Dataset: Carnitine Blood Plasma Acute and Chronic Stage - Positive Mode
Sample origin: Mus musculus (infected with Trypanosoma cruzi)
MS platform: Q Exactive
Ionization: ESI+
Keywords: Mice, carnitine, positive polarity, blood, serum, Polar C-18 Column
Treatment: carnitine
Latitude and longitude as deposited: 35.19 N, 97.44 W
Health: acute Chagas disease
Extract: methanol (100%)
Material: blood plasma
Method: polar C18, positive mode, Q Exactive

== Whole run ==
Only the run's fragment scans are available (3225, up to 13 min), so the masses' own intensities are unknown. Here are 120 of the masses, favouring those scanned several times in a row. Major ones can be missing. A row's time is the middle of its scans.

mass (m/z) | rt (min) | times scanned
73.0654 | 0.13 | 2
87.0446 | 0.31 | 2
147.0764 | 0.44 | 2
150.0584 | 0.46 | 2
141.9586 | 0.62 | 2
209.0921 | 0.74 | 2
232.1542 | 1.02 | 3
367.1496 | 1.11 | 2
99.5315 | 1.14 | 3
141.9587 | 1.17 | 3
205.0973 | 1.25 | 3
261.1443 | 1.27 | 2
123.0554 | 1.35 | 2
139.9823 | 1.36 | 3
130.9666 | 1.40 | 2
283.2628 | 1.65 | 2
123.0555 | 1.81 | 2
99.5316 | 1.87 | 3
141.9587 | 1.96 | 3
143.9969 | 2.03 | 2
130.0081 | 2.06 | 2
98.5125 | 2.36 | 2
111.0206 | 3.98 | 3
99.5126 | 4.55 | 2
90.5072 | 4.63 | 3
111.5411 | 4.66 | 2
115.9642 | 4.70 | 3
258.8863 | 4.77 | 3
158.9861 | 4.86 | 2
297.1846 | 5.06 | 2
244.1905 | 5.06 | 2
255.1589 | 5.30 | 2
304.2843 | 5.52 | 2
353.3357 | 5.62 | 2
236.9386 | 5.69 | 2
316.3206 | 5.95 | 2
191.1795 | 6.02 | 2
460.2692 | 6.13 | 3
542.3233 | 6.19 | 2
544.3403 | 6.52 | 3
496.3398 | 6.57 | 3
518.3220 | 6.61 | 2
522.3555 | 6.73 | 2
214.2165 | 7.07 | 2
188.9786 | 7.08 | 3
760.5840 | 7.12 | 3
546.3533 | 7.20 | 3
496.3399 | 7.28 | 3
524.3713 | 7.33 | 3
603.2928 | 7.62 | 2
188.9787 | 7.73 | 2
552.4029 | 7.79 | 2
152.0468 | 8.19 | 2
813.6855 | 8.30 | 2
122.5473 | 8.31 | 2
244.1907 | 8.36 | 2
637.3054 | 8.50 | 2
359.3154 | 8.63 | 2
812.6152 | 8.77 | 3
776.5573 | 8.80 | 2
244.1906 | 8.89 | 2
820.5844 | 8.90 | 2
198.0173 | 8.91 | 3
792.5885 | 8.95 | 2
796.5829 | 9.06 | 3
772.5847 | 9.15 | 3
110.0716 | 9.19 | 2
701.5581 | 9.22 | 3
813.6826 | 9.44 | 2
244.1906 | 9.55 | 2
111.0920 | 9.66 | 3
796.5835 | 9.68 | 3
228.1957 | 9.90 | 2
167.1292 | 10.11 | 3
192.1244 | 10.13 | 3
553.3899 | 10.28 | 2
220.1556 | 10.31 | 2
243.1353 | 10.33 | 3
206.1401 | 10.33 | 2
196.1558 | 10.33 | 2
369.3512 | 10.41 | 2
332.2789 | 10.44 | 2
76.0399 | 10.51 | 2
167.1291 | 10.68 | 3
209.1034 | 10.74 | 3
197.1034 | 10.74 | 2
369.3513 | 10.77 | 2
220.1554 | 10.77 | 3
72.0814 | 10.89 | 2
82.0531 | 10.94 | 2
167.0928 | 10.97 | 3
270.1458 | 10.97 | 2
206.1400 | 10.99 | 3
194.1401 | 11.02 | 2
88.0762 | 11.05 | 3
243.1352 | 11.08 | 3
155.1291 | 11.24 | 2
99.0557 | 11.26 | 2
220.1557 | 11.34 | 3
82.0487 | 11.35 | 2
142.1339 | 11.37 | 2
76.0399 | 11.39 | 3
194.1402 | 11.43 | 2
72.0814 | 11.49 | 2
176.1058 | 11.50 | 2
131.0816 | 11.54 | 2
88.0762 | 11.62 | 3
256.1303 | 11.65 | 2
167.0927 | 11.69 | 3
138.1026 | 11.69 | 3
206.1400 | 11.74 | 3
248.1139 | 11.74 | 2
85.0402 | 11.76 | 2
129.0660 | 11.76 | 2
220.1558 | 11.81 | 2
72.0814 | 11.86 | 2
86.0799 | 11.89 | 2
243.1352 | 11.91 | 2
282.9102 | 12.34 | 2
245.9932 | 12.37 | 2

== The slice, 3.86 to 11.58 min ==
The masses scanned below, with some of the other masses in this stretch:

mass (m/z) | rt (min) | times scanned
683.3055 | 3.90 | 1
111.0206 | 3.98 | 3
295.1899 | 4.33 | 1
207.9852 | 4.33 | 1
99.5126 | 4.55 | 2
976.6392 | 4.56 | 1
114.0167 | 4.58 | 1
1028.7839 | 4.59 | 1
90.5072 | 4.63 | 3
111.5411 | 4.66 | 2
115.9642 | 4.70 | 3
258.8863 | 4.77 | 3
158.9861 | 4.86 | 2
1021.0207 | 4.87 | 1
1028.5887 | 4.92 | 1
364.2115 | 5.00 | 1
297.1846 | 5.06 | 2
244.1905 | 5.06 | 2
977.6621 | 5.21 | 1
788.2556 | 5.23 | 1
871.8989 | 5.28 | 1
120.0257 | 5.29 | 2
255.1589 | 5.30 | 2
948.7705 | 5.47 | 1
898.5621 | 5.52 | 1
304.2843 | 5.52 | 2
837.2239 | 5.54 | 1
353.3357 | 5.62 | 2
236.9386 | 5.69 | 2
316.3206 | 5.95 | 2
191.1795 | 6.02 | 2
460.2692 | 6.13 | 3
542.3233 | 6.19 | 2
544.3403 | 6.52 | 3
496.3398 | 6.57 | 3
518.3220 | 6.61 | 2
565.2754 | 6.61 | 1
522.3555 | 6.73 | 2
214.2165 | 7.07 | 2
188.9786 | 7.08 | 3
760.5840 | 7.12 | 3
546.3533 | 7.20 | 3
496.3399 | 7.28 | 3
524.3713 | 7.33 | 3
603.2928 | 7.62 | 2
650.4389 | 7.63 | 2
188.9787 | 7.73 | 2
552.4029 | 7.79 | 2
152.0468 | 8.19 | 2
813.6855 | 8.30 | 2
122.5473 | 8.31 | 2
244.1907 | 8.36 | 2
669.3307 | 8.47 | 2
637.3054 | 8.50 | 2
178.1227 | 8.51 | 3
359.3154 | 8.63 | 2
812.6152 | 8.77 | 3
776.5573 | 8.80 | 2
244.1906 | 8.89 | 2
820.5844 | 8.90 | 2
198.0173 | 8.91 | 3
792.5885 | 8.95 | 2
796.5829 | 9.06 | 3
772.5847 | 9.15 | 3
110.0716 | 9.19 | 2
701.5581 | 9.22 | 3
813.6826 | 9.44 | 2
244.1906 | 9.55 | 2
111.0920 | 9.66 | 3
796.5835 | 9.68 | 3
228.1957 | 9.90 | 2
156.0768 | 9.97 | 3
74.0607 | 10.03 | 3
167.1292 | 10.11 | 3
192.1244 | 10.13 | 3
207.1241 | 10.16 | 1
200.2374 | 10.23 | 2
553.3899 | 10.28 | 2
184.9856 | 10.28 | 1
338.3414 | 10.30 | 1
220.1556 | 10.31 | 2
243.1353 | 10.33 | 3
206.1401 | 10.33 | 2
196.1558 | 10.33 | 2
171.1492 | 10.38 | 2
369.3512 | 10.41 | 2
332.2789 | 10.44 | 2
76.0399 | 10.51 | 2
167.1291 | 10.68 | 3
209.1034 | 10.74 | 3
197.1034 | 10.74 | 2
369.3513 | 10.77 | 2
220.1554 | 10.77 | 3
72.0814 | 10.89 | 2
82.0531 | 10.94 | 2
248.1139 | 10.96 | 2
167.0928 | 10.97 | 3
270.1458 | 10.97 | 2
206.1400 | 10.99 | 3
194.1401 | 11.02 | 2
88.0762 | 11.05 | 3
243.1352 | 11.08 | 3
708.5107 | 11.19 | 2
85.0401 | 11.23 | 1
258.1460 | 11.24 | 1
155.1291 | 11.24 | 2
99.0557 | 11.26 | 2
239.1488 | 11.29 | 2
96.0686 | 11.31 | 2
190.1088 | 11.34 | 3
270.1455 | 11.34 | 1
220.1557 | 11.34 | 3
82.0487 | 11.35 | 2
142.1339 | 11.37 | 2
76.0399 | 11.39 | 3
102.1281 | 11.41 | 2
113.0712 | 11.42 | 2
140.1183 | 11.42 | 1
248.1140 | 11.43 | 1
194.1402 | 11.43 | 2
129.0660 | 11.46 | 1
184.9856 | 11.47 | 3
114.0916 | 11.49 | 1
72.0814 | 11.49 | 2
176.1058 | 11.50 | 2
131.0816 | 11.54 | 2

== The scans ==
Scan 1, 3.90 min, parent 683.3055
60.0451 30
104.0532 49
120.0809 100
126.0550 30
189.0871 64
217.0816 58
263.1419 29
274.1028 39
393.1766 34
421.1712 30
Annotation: Low-mass fragments fit 120.0809 C8H10N+, 60.0451 C2H6NO+. Commonly read as 120.0809 (phenylalanine immonium), though other structures fit. Formula: undetermined. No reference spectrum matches.

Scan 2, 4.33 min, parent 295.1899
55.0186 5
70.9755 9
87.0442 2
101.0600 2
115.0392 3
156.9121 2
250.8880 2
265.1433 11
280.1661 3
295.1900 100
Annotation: Ion formula probably C17H27O4+. Estimated probability 0.66.
Annotated peaks:
  55.0186: C3H3O+
  87.0442: C4H7O2+
  101.0600: C5H9O2+
  115.0392: C5H7O3+
  265.1433: C15H21O4+
  295.1900: C17H27O4+ (precursor)

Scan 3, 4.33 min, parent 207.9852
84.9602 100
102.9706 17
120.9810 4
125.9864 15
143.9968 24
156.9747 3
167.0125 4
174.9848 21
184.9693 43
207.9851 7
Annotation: Reads as inorganic or metal-containing ion. Estimated probability 0.80.

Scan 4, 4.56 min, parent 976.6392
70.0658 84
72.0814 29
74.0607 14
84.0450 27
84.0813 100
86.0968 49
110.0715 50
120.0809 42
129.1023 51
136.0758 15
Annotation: Low-mass fragments fit 120.0809 C8H10N+, 110.0715 C5H8N3+, 86.0968 C5H12N+, 84.0813 C5H10N+, 84.0450 C4H6NO+, 74.0607 C3H8NO+, 72.0814 C4H10N+, 70.0658 C4H8N+. Commonly read as 120.0809 (phenylalanine immonium), 110.0715 (histidine immonium), 86.0968 (leucine or isoleucine immonium), though other structures fit. Formula: undetermined. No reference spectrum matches.

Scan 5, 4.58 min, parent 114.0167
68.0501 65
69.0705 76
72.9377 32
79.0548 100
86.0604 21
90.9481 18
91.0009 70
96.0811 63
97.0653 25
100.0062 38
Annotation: Formula: undetermined. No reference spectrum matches.

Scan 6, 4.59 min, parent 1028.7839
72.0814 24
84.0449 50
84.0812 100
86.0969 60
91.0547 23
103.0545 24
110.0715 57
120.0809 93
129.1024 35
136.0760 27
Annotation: Low-mass fragments fit 136.0760 C8H10NO+, 120.0809 C8H10N+, 110.0715 C5H8N3+, 103.0545 C8H7+, 91.0547 C7H7+, 86.0969 C5H12N+, 84.0812 C5H10N+, 84.0449 C4H6NO+, 72.0814 C4H10N+. Commonly read as 136.0760 (tyrosine immonium), 120.0809 (phenylalanine immonium), 110.0715 (histidine immonium), though other structures fit. Formula: undetermined. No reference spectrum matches.

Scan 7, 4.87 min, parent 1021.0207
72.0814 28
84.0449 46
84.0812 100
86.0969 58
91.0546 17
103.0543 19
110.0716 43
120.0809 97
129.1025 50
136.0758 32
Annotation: Low-mass fragments fit 120.0809 C8H10N+, 110.0716 C5H8N3+, 103.0543 C8H7+, 91.0546 C7H7+, 86.0969 C5H12N+, 84.0812 C5H10N+, 84.0449 C4H6NO+, 72.0814 C4H10N+. Commonly read as 120.0809 (phenylalanine immonium), 110.0716 (histidine immonium), 91.0546 (benzyl or tropylium), though other structures fit. Formula: undetermined. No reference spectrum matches.

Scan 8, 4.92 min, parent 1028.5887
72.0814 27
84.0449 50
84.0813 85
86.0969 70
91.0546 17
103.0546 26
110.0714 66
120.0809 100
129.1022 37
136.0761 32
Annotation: Low-mass fragments fit 136.0761 C8H10NO+, 120.0809 C8H10N+, 110.0714 C5H8N3+, 103.0546 C8H7+, 91.0546 C7H7+, 86.0969 C5H12N+, 84.0813 C5H10N+, 84.0449 C4H6NO+, 72.0814 C4H10N+. Commonly read as 136.0761 (tyrosine immonium), 120.0809 (phenylalanine immonium), 110.0714 (histidine immonium), though other structures fit. Formula: undetermined. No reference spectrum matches.

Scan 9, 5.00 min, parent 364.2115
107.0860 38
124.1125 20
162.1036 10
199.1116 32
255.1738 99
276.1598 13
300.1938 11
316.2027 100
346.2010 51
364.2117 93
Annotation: Ion formula C20H30NO5+; adduct and structure open. Estimated probability 0.97.
Annotated peaks:
  107.0860: C8H11+
  124.1125: C8H14N+
  162.1036: C11H14O+•
  199.1116: C14H15O+
  255.1738: C18H23O+
  276.1598: C16H22NO3+
  346.2010: C20H28NO4+
  364.2117: C20H30NO5+ (precursor)

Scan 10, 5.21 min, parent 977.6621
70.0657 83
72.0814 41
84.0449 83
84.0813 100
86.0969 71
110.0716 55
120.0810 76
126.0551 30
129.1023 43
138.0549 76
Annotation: Low-mass fragments fit 120.0810 C8H10N+, 110.0716 C5H8N3+, 86.0969 C5H12N+, 84.0813 C5H10N+, 84.0449 C4H6NO+, 72.0814 C4H10N+, 70.0657 C4H8N+. Commonly read as 120.0810 (phenylalanine immonium), 110.0716 (histidine immonium), 86.0969 (leucine or isoleucine immonium), though other structures fit. Formula: undetermined. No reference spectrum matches.

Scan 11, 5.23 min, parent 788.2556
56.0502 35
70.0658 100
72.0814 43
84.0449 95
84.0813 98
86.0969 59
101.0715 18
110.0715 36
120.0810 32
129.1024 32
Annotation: Low-mass fragments fit 120.0810 C8H10N+, 110.0715 C5H8N3+, 101.0715 C4H9N2O+, 86.0969 C5H12N+, 84.0813 C5H10N+, 84.0449 C4H6NO+, 72.0814 C4H10N+, 70.0658 C4H8N+, 56.0502 C3H6N+. Commonly read as 120.0810 (phenylalanine immonium), 110.0715 (histidine immonium), 84.0813 (lysine or pipecolate immonium), though other structures fit. Formula: undetermined. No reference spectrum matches.

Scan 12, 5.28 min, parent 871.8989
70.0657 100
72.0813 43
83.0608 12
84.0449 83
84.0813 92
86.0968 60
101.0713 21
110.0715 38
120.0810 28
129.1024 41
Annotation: Low-mass fragments fit 120.0810 C8H10N+, 110.0715 C5H8N3+, 101.0713 C4H9N2O+, 86.0968 C5H12N+, 84.0813 C5H10N+, 84.0449 C4H6NO+, 83.0608 C4H7N2+, 72.0813 C4H10N+, 70.0657 C4H8N+. Commonly read as 120.0810 (phenylalanine immonium), 110.0715 (histidine immonium), 86.0968 (leucine or isoleucine immonium), though other structures fit. Formula: undetermined. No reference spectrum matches.

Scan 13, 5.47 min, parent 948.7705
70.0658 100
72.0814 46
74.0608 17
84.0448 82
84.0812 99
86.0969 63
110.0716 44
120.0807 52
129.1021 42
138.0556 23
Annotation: Low-mass fragments fit 138.0556 C7H8NO2+, 120.0807 C8H10N+, 110.0716 C5H8N3+, 86.0969 C5H12N+, 84.0812 C5H10N+, 84.0448 C4H6NO+, 74.0608 C3H8NO+, 72.0814 C4H10N+, 70.0658 C4H8N+. Commonly read as 120.0807 (phenylalanine immonium), 110.0716 (histidine immonium), 84.0812 (lysine or pipecolate immonium), though other structures fit. Formula: undetermined. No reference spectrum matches.

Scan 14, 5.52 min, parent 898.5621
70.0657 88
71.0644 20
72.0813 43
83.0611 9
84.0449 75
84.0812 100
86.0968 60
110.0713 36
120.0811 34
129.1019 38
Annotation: Low-mass fragments fit 120.0811 C8H10N+, 110.0713 C5H8N3+, 86.0968 C5H12N+, 84.0812 C5H10N+, 84.0449 C4H6NO+, 83.0611 C4H7N2+, 72.0813 C4H10N+, 70.0657 C4H8N+. Commonly read as 120.0811 (phenylalanine immonium), 110.0713 (histidine immonium), 86.0968 (leucine or isoleucine immonium), though other structures fit. Formula: undetermined. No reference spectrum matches.

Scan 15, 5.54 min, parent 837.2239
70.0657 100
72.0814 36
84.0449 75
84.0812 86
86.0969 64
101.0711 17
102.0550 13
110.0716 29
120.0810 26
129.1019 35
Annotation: Low-mass fragments fit 120.0810 C8H10N+, 110.0716 C5H8N3+, 102.0550 C4H8NO2+, 101.0711 C4H9N2O+, 86.0969 C5H12N+, 84.0812 C5H10N+, 84.0449 C4H6NO+, 72.0814 C4H10N+, 70.0657 C4H8N+. Commonly read as 120.0810 (phenylalanine immonium), 110.0716 (histidine immonium), 84.0812 (lysine or pipecolate immonium), though other structures fit. Formula: undetermined. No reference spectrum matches.

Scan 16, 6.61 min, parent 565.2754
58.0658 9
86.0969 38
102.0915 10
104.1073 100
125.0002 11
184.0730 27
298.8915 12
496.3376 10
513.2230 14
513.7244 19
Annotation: Low-mass fragments fit 104.1073 C5H14NO+, 86.0969 C5H12N+, 58.0658 C3H8N+. Commonly read as 104.1073 (choline), though other structures fit. Formula candidates: C28H41N2O10+, score 0.10. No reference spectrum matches.

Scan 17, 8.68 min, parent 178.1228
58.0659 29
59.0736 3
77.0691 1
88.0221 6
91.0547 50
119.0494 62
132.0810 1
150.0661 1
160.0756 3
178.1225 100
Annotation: [M]+ of C11H16NO; best candidate, uncertain: trimethyl(phenacyl)azanium, C[N+](C)(C)CC(=O)c1ccccc1. Estimated probability 0.52.
Ranked candidates for C11H16NO [M]+:
  trimethyl(phenacyl)azanium, C[N+](C)(C)CC(=O)c1ccccc1 (52%)
  not listed (48%)
Annotated peaks:
  58.0659: C3H8N+
  91.0547: C7H7+
  119.0494: C8H7O+
  178.1225: C11H16NO+ (precursor)

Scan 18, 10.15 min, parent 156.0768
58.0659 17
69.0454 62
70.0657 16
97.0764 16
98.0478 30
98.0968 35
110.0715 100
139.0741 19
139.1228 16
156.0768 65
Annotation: Ion C6H10N3O2+, likely [M+H]+ of C6H9N3O2; structure open. Estimated probability 0.82.
Ranked candidates for C6H9N3O2 [M+H]+:
  histidine, NC(Cc1c[nH]cn1)C(=O)O (43%)
  not listed (57%)
Annotated peaks:
  58.0659: C3H8N+
  69.0454: C3H5N2+
  70.0657: C4H8N+
  97.0764: C5H9N2+
  110.0715: C5H8N3+
  139.0741: C6H9N3O+•
  156.0768: C6H10N3O2+ (precursor)

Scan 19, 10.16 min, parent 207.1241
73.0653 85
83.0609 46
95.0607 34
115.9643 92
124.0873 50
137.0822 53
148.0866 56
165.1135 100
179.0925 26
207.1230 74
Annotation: Neutral losses: C2H4 to 179.0925, C2H2O to 165.1135. Low-mass fragments fit 148.0866 C8H10N3+, 124.0873 C6H10N3+, 95.0607 C5H7N2+, 83.0609 C4H7N2+, 73.0653 C4H9O+. Formula: undetermined. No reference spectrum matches.

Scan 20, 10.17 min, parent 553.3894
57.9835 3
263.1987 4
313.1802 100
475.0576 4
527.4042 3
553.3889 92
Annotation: Tentatively CCCCCCCCCCCCOC(=O)CCSCCC(=O)OCCCCCCC(O)CCCCC or a related isomer (C30H58O5S, [M+Na]+). Another ion of the same compound would help confirm this. Estimated probability 0.64.
Annotated peaks:
  263.1987: C15H28NaO2+
  313.1802: C15H30NaO3S+
  553.3889: C30H58NaO5S+ (precursor)

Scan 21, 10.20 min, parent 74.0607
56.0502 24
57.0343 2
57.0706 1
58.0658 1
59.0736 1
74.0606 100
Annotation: Ion formula probably C3H8NO+. Estimated probability 0.89.
Ranked candidates for C3H7NO [M+H]+:
  2-aminoprop-2-en-1-ol, C=C(N)CO (15%)
  N-Methylacetamide, CNC(C)=O (11%)
  Propanamide, CCC(N)=O (9%)
  3-aminoprop-2-en-1-ol, NC=CCO (8%)
  Aminoacetone, CC(=O)CN (7%)
  not listed (50%)
Annotated peaks:
  56.0502: C3H6N+
  57.0343: C3H5O+
  74.0606: C3H8NO+ (precursor)

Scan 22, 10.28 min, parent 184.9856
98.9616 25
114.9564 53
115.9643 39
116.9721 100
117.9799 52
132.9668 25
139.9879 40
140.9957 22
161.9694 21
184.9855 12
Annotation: Reads as inorganic or metal-containing ion. Estimated probability 0.80.

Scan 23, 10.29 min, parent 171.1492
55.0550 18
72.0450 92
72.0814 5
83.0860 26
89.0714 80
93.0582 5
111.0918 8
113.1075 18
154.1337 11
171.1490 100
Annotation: [M+H]+ of C9H18N2O; best candidate, uncertain: 3-Cyclohexyl-1,1-dimethylurea, CN(C)C(=O)NC1CCCCC1. Estimated probability 0.66.
Ranked candidates for C9H18N2O [M+H]+:
  3-Cyclohexyl-1,1-dimethylurea, CN(C)C(=O)NC1CCCCC1 (66%)
  not listed (34%)
Annotated peaks:
  55.0550: C4H7+
  72.0450: C3H6NO+
  72.0814: C4H10N+
  83.0860: C6H11+
  89.0714: C3H9N2O+
  111.0918: C6H11N2+
  113.1075: C6H13N2+
  171.1490: C9H19N2O+ (precursor)

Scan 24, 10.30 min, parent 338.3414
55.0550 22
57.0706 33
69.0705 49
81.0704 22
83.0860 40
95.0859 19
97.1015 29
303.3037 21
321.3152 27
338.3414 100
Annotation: Ion C22H44NO+, likely [M+H]+ of C22H43NO; structure open. Estimated probability 0.93. Likely class: Fatty Acyls.
Annotated peaks:
  55.0550: C4H7+
  57.0706: C4H9+
  69.0705: C5H9+
  81.0704: C6H9+
  83.0860: C6H11+
  95.0859: C7H11+
  97.1015: C7H13+
  321.3152: C22H41O+
  338.3414: C22H44NO+ (precursor)

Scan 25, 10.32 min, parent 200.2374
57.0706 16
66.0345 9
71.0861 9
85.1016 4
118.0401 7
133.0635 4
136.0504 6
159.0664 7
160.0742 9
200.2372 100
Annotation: Ion formula C13H30N+; adduct and structure open.

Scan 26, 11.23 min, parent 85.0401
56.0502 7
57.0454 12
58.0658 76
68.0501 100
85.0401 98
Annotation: Ion formula probably C3H5N2O+. This scan alone may not settle the call.

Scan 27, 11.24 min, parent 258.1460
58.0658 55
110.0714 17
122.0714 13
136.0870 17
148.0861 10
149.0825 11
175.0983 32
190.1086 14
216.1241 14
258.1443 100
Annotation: Low-mass fragments fit 149.0825 C7H9N4+, 136.0870 C7H10N3+, 122.0714 C6H8N3+, 110.0714 C5H8N3+, 58.0658 C3H8N+. Commonly read as 110.0714 (histidine immonium), though other structures fit. Formula candidates: C12H16N7+, score 0.13. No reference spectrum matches.

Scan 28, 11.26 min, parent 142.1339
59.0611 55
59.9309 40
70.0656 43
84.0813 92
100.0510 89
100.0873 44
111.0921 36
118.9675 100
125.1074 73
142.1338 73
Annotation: Ion formula C7H16N3+; adduct and structure open. Estimated probability 0.96.
Annotated peaks:
  59.0611: C2H7N2+
  70.0656: C4H8N+
  84.0813: C5H10N+
  100.0873: C4H10N3+
  111.0921: C6H11N2+
  125.1074: C7H13N2+
  142.1338: C7H16N3+ (precursor)

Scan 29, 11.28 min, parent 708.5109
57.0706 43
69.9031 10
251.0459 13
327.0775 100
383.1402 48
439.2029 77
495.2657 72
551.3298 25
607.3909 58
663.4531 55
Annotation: Neutral losses: C2H7N to 663.4531. Low-mass fragments fit 57.0706 C4H9+. Formula: undetermined. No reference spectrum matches.

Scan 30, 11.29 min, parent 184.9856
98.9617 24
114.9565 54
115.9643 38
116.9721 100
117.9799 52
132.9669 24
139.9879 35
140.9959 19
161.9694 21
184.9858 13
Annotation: Reads as inorganic or metal-containing ion. Estimated probability 0.80.

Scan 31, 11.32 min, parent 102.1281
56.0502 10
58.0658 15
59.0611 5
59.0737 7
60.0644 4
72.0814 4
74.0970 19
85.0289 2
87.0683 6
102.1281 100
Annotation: [M+H]+ of C6H15N; best candidate, uncertain: Triethylamine, CCN(CC)CC. Estimated probability 0.58.
Ranked candidates for C6H15N [M+H]+:
  Triethylamine, CCN(CC)CC (58%)
  N,N-dimethylbutylamine, CCCCN(C)C (4%)
  hexylamine, CCCCCCN (3%)
  not listed (35%)
Annotated peaks:
  58.0658: C3H8N+
  72.0814: C4H10N+
  74.0970: C4H12N+
  102.1281: C6H16N+ (precursor)

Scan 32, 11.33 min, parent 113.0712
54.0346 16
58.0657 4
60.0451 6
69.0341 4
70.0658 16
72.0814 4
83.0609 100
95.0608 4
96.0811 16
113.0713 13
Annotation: Ion C5H9N2O+, likely [M+H]+ of C5H8N2O; structure open. Estimated probability 0.72.
Ranked candidates for C5H8N2O [M+H]+:
  2H-pyrimidin-1-ylmethanol, OCN1C=CC=NC1 (13%)
  not listed (87%)
Annotated peaks:
  54.0346: C3H4N+
  60.0451: C2H6NO+
  70.0658: C4H8N+
  83.0609: C4H7N2+
  95.0608: C5H7N2+
  113.0713: C5H9N2O+ (precursor)

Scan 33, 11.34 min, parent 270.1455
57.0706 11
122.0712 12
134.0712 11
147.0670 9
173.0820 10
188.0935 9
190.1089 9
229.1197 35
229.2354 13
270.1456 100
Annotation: Ion formula probably C13H16N7+. This scan alone may not settle the call. Estimated probability 0.63.
Annotated peaks:
  57.0706: C4H9+
  122.0712: C6H8N3+
  134.0712: C7H8N3+
  147.0670: C7H7N4+
  173.0820: C9H9N4+
  188.0935: C9H10N5+
  190.1089: C9H12N5+
  229.1197: C11H13N6+
  270.1456: C13H16N7+ (precursor)

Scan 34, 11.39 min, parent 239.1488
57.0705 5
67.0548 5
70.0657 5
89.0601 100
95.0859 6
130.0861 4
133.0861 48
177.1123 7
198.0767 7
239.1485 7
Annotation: Likely pentaethylene glycol, OCCOCCOCCOCCOCCO (C10H22O6, [M+H]+). Estimated probability 0.87.
Ranked candidates for C10H22O6 [M+H]+:
  pentaethylene glycol, OCCOCCOCCOCCOCCO (87%)
  not listed (13%)
Annotated peaks:
  57.0705: C4H9+
  67.0548: C5H7+
  89.0601: C4H9O2+ (piece *CCOCCO)
  95.0859: C7H11+
  133.0861: C6H13O3+ (piece *CCOCCOCCO)
  177.1123: C8H17O4+ (piece *CCOCCOCCOCCO)
  239.1485: C10H23O6+ (precursor)

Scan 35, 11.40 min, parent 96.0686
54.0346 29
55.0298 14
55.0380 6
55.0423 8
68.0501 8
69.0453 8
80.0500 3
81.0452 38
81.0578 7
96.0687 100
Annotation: Low-mass fragments fit 81.0452 C4H5N2+, 80.0500 C5H6N+, 69.0453 C3H5N2+, 68.0501 C4H6N+, 55.0298 C2H3N2+, 54.0346 C3H4N+. Formula: undetermined. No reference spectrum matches.

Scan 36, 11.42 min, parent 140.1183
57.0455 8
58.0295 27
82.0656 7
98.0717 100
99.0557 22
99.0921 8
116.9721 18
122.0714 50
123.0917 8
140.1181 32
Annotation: Ion formula C7H14N3+; adduct and structure open.

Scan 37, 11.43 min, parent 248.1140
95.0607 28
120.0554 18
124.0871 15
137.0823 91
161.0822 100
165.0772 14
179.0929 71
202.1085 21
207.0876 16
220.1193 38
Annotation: Ion formula probably C11H14N5O2+. Estimated probability 0.61.
Annotated peaks:
  95.0607: C5H7N2+
  120.0554: C6H6N3+
  124.0871: C6H10N3+
  137.0823: C6H9N4+
  161.0822: C8H9N4+
  165.0772: C7H9N4O+
  179.0929: C8H11N4O+
  202.1085: C10H12N5+
  207.0876: C9H11N4O2+
  220.1193: C10H14N5O+

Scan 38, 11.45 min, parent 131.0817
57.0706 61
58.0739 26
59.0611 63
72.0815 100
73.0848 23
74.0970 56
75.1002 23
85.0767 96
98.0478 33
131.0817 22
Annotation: Ion C5H11N2O2+, likely [M+H]+ of C5H10N2O2; structure open. Estimated probability 0.83.
Annotated peaks:
  57.0706: C4H9+
  59.0611: C2H7N2+
  72.0815: C4H10N+
  85.0767: C4H9N2+
  131.0817: C5H11N2O2+ (precursor)

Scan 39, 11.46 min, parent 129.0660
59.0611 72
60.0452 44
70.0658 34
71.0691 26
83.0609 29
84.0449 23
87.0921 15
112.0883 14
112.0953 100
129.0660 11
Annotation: Ion formula C5H9N2O2+; adduct and structure open. Estimated probability 0.99.
Annotated peaks:
  59.0611: C2H7N2+
  60.0452: C2H6NO+
  70.0658: C4H8N+
  83.0609: C4H7N2+
  84.0449: C4H6NO+
  129.0660: C5H9N2O2+ (precursor)

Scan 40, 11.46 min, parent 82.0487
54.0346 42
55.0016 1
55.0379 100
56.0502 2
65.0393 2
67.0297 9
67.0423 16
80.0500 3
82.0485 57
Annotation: Neutral losses: HCN to 55.0379. Formula: undetermined. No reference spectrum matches.

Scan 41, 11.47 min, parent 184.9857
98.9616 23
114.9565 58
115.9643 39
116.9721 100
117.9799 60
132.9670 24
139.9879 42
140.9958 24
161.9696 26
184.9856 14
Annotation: Reads as inorganic or metal-containing ion. Estimated probability 0.80.

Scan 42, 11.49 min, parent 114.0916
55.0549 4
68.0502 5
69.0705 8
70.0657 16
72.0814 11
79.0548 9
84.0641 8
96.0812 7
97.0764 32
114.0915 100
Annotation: Ion formula C6H12NO+; adduct and structure open. Estimated probability 1.00.
Annotated peaks:
  55.0549: C4H7+
  68.0502: C4H6N+
  69.0705: C5H9+
  70.0657: C4H8N+
  72.0814: C4H10N+
  79.0548: C6H7+
  96.0812: C6H10N+
  114.0915: C6H12NO+ (precursor)

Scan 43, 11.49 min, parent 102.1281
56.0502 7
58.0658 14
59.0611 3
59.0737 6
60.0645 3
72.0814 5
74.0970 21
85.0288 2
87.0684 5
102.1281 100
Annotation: [M+H]+ of C6H15N; best candidate, uncertain: Triethylamine, CCN(CC)CC. Estimated probability 0.58. Likely class: Organonitrogen compounds.
Ranked candidates for C6H15N [M+H]+:
  Triethylamine, CCN(CC)CC (58%)
  N,N-dimethylbutylamine, CCCCN(C)C (4%)
  hexylamine, CCCCCCN (3%)
  not listed (35%)
Annotated peaks:
  58.0658: C3H8N+
  72.0814: C4H10N+
  74.0970: C4H12N+
  102.1281: C6H16N+ (precursor)

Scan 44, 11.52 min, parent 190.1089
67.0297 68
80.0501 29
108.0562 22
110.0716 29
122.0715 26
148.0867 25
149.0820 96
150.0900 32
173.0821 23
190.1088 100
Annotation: Ion formula C9H12N5+; adduct and structure open. This scan alone may not settle the call. Estimated probability 0.97.
Annotated peaks:
  67.0297: C3H3N2+
  80.0501: C5H6N+
  108.0562: C5H6N3+
  110.0716: C5H8N3+
  122.0715: C6H8N3+
  148.0867: C8H10N3+
  149.0820: C7H9N4+
  150.0900: C7H10N4+•
  173.0821: C9H9N4+
  190.1088: C9H12N5+ (precursor)

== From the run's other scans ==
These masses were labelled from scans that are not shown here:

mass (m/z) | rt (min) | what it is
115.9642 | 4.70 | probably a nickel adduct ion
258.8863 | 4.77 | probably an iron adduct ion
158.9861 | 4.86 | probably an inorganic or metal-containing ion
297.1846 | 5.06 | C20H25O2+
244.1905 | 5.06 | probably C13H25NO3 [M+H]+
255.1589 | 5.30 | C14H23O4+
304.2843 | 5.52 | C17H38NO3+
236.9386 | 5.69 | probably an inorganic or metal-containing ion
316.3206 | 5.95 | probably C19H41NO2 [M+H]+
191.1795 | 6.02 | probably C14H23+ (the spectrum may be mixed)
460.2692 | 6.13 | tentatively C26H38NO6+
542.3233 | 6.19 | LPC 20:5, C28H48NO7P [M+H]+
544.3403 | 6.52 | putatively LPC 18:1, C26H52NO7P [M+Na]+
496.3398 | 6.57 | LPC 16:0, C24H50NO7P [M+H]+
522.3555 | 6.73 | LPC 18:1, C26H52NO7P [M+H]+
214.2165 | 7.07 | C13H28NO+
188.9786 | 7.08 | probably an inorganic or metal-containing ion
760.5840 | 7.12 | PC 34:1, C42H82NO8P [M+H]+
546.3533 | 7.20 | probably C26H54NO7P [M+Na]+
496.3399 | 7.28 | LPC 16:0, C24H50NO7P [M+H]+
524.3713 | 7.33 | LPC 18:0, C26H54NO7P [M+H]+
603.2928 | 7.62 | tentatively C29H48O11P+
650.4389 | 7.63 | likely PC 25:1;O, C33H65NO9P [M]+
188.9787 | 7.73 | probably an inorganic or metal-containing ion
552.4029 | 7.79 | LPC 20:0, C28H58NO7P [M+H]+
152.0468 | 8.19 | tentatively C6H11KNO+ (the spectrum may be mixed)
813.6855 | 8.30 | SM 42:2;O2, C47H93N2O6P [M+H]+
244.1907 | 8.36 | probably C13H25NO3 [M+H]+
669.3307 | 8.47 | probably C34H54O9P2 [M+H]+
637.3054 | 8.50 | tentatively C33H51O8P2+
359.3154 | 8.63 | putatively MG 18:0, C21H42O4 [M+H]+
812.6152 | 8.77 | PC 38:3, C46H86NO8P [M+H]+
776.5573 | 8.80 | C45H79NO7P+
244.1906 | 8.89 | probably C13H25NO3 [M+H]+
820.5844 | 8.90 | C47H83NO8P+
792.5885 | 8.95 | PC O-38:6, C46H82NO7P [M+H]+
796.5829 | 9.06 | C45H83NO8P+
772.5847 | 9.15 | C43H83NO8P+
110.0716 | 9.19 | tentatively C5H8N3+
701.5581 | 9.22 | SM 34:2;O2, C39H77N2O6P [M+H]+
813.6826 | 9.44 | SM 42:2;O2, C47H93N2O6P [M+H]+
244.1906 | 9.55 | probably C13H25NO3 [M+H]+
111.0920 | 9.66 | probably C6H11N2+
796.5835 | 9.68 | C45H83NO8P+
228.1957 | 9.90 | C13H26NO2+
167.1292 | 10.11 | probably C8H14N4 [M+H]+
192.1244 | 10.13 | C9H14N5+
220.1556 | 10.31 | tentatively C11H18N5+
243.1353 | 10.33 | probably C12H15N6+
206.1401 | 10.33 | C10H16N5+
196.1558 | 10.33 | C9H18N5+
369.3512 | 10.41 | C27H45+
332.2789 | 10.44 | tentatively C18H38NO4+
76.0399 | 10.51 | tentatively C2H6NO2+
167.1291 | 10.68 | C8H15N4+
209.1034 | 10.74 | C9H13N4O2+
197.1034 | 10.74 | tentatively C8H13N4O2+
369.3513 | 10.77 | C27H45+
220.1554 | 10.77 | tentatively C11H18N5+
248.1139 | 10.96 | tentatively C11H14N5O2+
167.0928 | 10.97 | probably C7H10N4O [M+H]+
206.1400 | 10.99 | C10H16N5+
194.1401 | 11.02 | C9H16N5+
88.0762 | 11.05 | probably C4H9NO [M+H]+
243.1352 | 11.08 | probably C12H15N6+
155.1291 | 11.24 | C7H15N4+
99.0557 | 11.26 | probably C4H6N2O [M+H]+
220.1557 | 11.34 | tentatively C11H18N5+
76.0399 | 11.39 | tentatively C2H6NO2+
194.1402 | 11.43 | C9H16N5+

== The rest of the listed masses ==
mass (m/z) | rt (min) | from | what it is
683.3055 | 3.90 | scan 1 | unassigned
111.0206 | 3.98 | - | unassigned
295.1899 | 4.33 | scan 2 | tentatively C17H27O4+
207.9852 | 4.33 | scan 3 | probably an inorganic or metal-containing ion
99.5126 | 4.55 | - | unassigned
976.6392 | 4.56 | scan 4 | unassigned
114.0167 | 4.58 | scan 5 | unassigned
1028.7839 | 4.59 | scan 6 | unassigned
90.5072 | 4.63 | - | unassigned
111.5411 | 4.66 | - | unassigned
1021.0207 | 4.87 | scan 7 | unassigned
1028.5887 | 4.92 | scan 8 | unassigned
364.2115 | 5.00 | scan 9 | C20H30NO5+
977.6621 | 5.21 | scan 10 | unassigned
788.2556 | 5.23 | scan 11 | unassigned
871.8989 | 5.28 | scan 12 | unassigned
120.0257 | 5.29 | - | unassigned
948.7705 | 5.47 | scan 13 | unassigned
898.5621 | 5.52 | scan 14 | unassigned
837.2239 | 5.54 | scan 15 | unassigned
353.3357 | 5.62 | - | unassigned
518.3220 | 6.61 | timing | probably [M+Na]+ of the molecule that gives 496.3398 (LPC 16:0)
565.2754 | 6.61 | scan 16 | unassigned
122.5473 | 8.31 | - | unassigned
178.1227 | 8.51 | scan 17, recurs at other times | tentatively trimethyl(phenacyl)azanium, C11H16NO [M]+ (perhaps background, or a peak's tail)
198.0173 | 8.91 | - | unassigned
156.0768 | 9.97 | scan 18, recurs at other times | probably C6H9N3O2 [M+H]+ (perhaps background, or a peak's tail)
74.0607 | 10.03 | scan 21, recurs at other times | tentatively C3H8NO+ (perhaps background, or a peak's tail)
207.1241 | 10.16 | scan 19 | unassigned
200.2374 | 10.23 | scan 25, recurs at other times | probably C13H30N+ (perhaps background, or a peak's tail)
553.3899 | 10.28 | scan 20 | tentatively CCCCCCCCCCCCOC(=O)CCSCCC(=O)OCCCCCCC(O)CCCCC or an isomer, C30H58O5S [M+Na]+, usually a lab contaminant
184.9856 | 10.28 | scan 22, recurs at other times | probably an inorganic or metal-containing ion (perhaps background, or a peak's tail)
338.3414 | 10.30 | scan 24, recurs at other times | probably C22H43NO [M+H]+ (perhaps background, or a peak's tail)
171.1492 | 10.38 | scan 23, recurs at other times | tentatively 3-Cyclohexyl-1,1-dimethylurea, C9H18N2O [M+H]+ (perhaps background, or a peak's tail)
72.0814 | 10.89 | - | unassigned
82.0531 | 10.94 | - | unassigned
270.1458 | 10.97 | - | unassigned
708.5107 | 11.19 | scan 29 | unassigned
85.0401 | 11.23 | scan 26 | tentatively C3H5N2O+
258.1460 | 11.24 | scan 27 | unassigned
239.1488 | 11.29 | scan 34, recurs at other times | likely pentaethylene glycol, C10H22O6 [M+H]+, usually a lab contaminant (perhaps background, or a peak's tail)
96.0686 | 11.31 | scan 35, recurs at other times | unassigned (perhaps background, or a peak's tail)
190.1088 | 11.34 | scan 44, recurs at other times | probably C9H12N5+ (perhaps background, or a peak's tail)
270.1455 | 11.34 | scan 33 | tentatively C13H16N7+
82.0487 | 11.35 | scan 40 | unassigned
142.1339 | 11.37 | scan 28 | C7H16N3+
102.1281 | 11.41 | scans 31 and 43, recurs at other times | tentatively Triethylamine, C6H15N [M+H]+, usually a lab contaminant (perhaps background, or a peak's tail)
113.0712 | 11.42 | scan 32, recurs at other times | probably C5H8N2O [M+H]+ (perhaps background, or a peak's tail)
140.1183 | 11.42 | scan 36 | probably C7H14N3+
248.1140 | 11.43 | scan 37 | tentatively C11H14N5O2+
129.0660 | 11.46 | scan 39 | C5H9N2O2+
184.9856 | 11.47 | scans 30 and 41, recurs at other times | probably an inorganic or metal-containing ion (perhaps background, or a peak's tail)
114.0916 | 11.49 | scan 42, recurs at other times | C6H12NO+ (perhaps background, or a peak's tail)
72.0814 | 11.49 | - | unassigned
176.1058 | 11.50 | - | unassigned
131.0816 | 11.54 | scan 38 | probably C5H10N2O2 [M+H]+

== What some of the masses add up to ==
- At 6.57 min, 2 masses probably come from one molecule, LPC 16:0 (C24H50NO7P): 496.3398 [M+H]+ and 518.3220 [M+Na]+.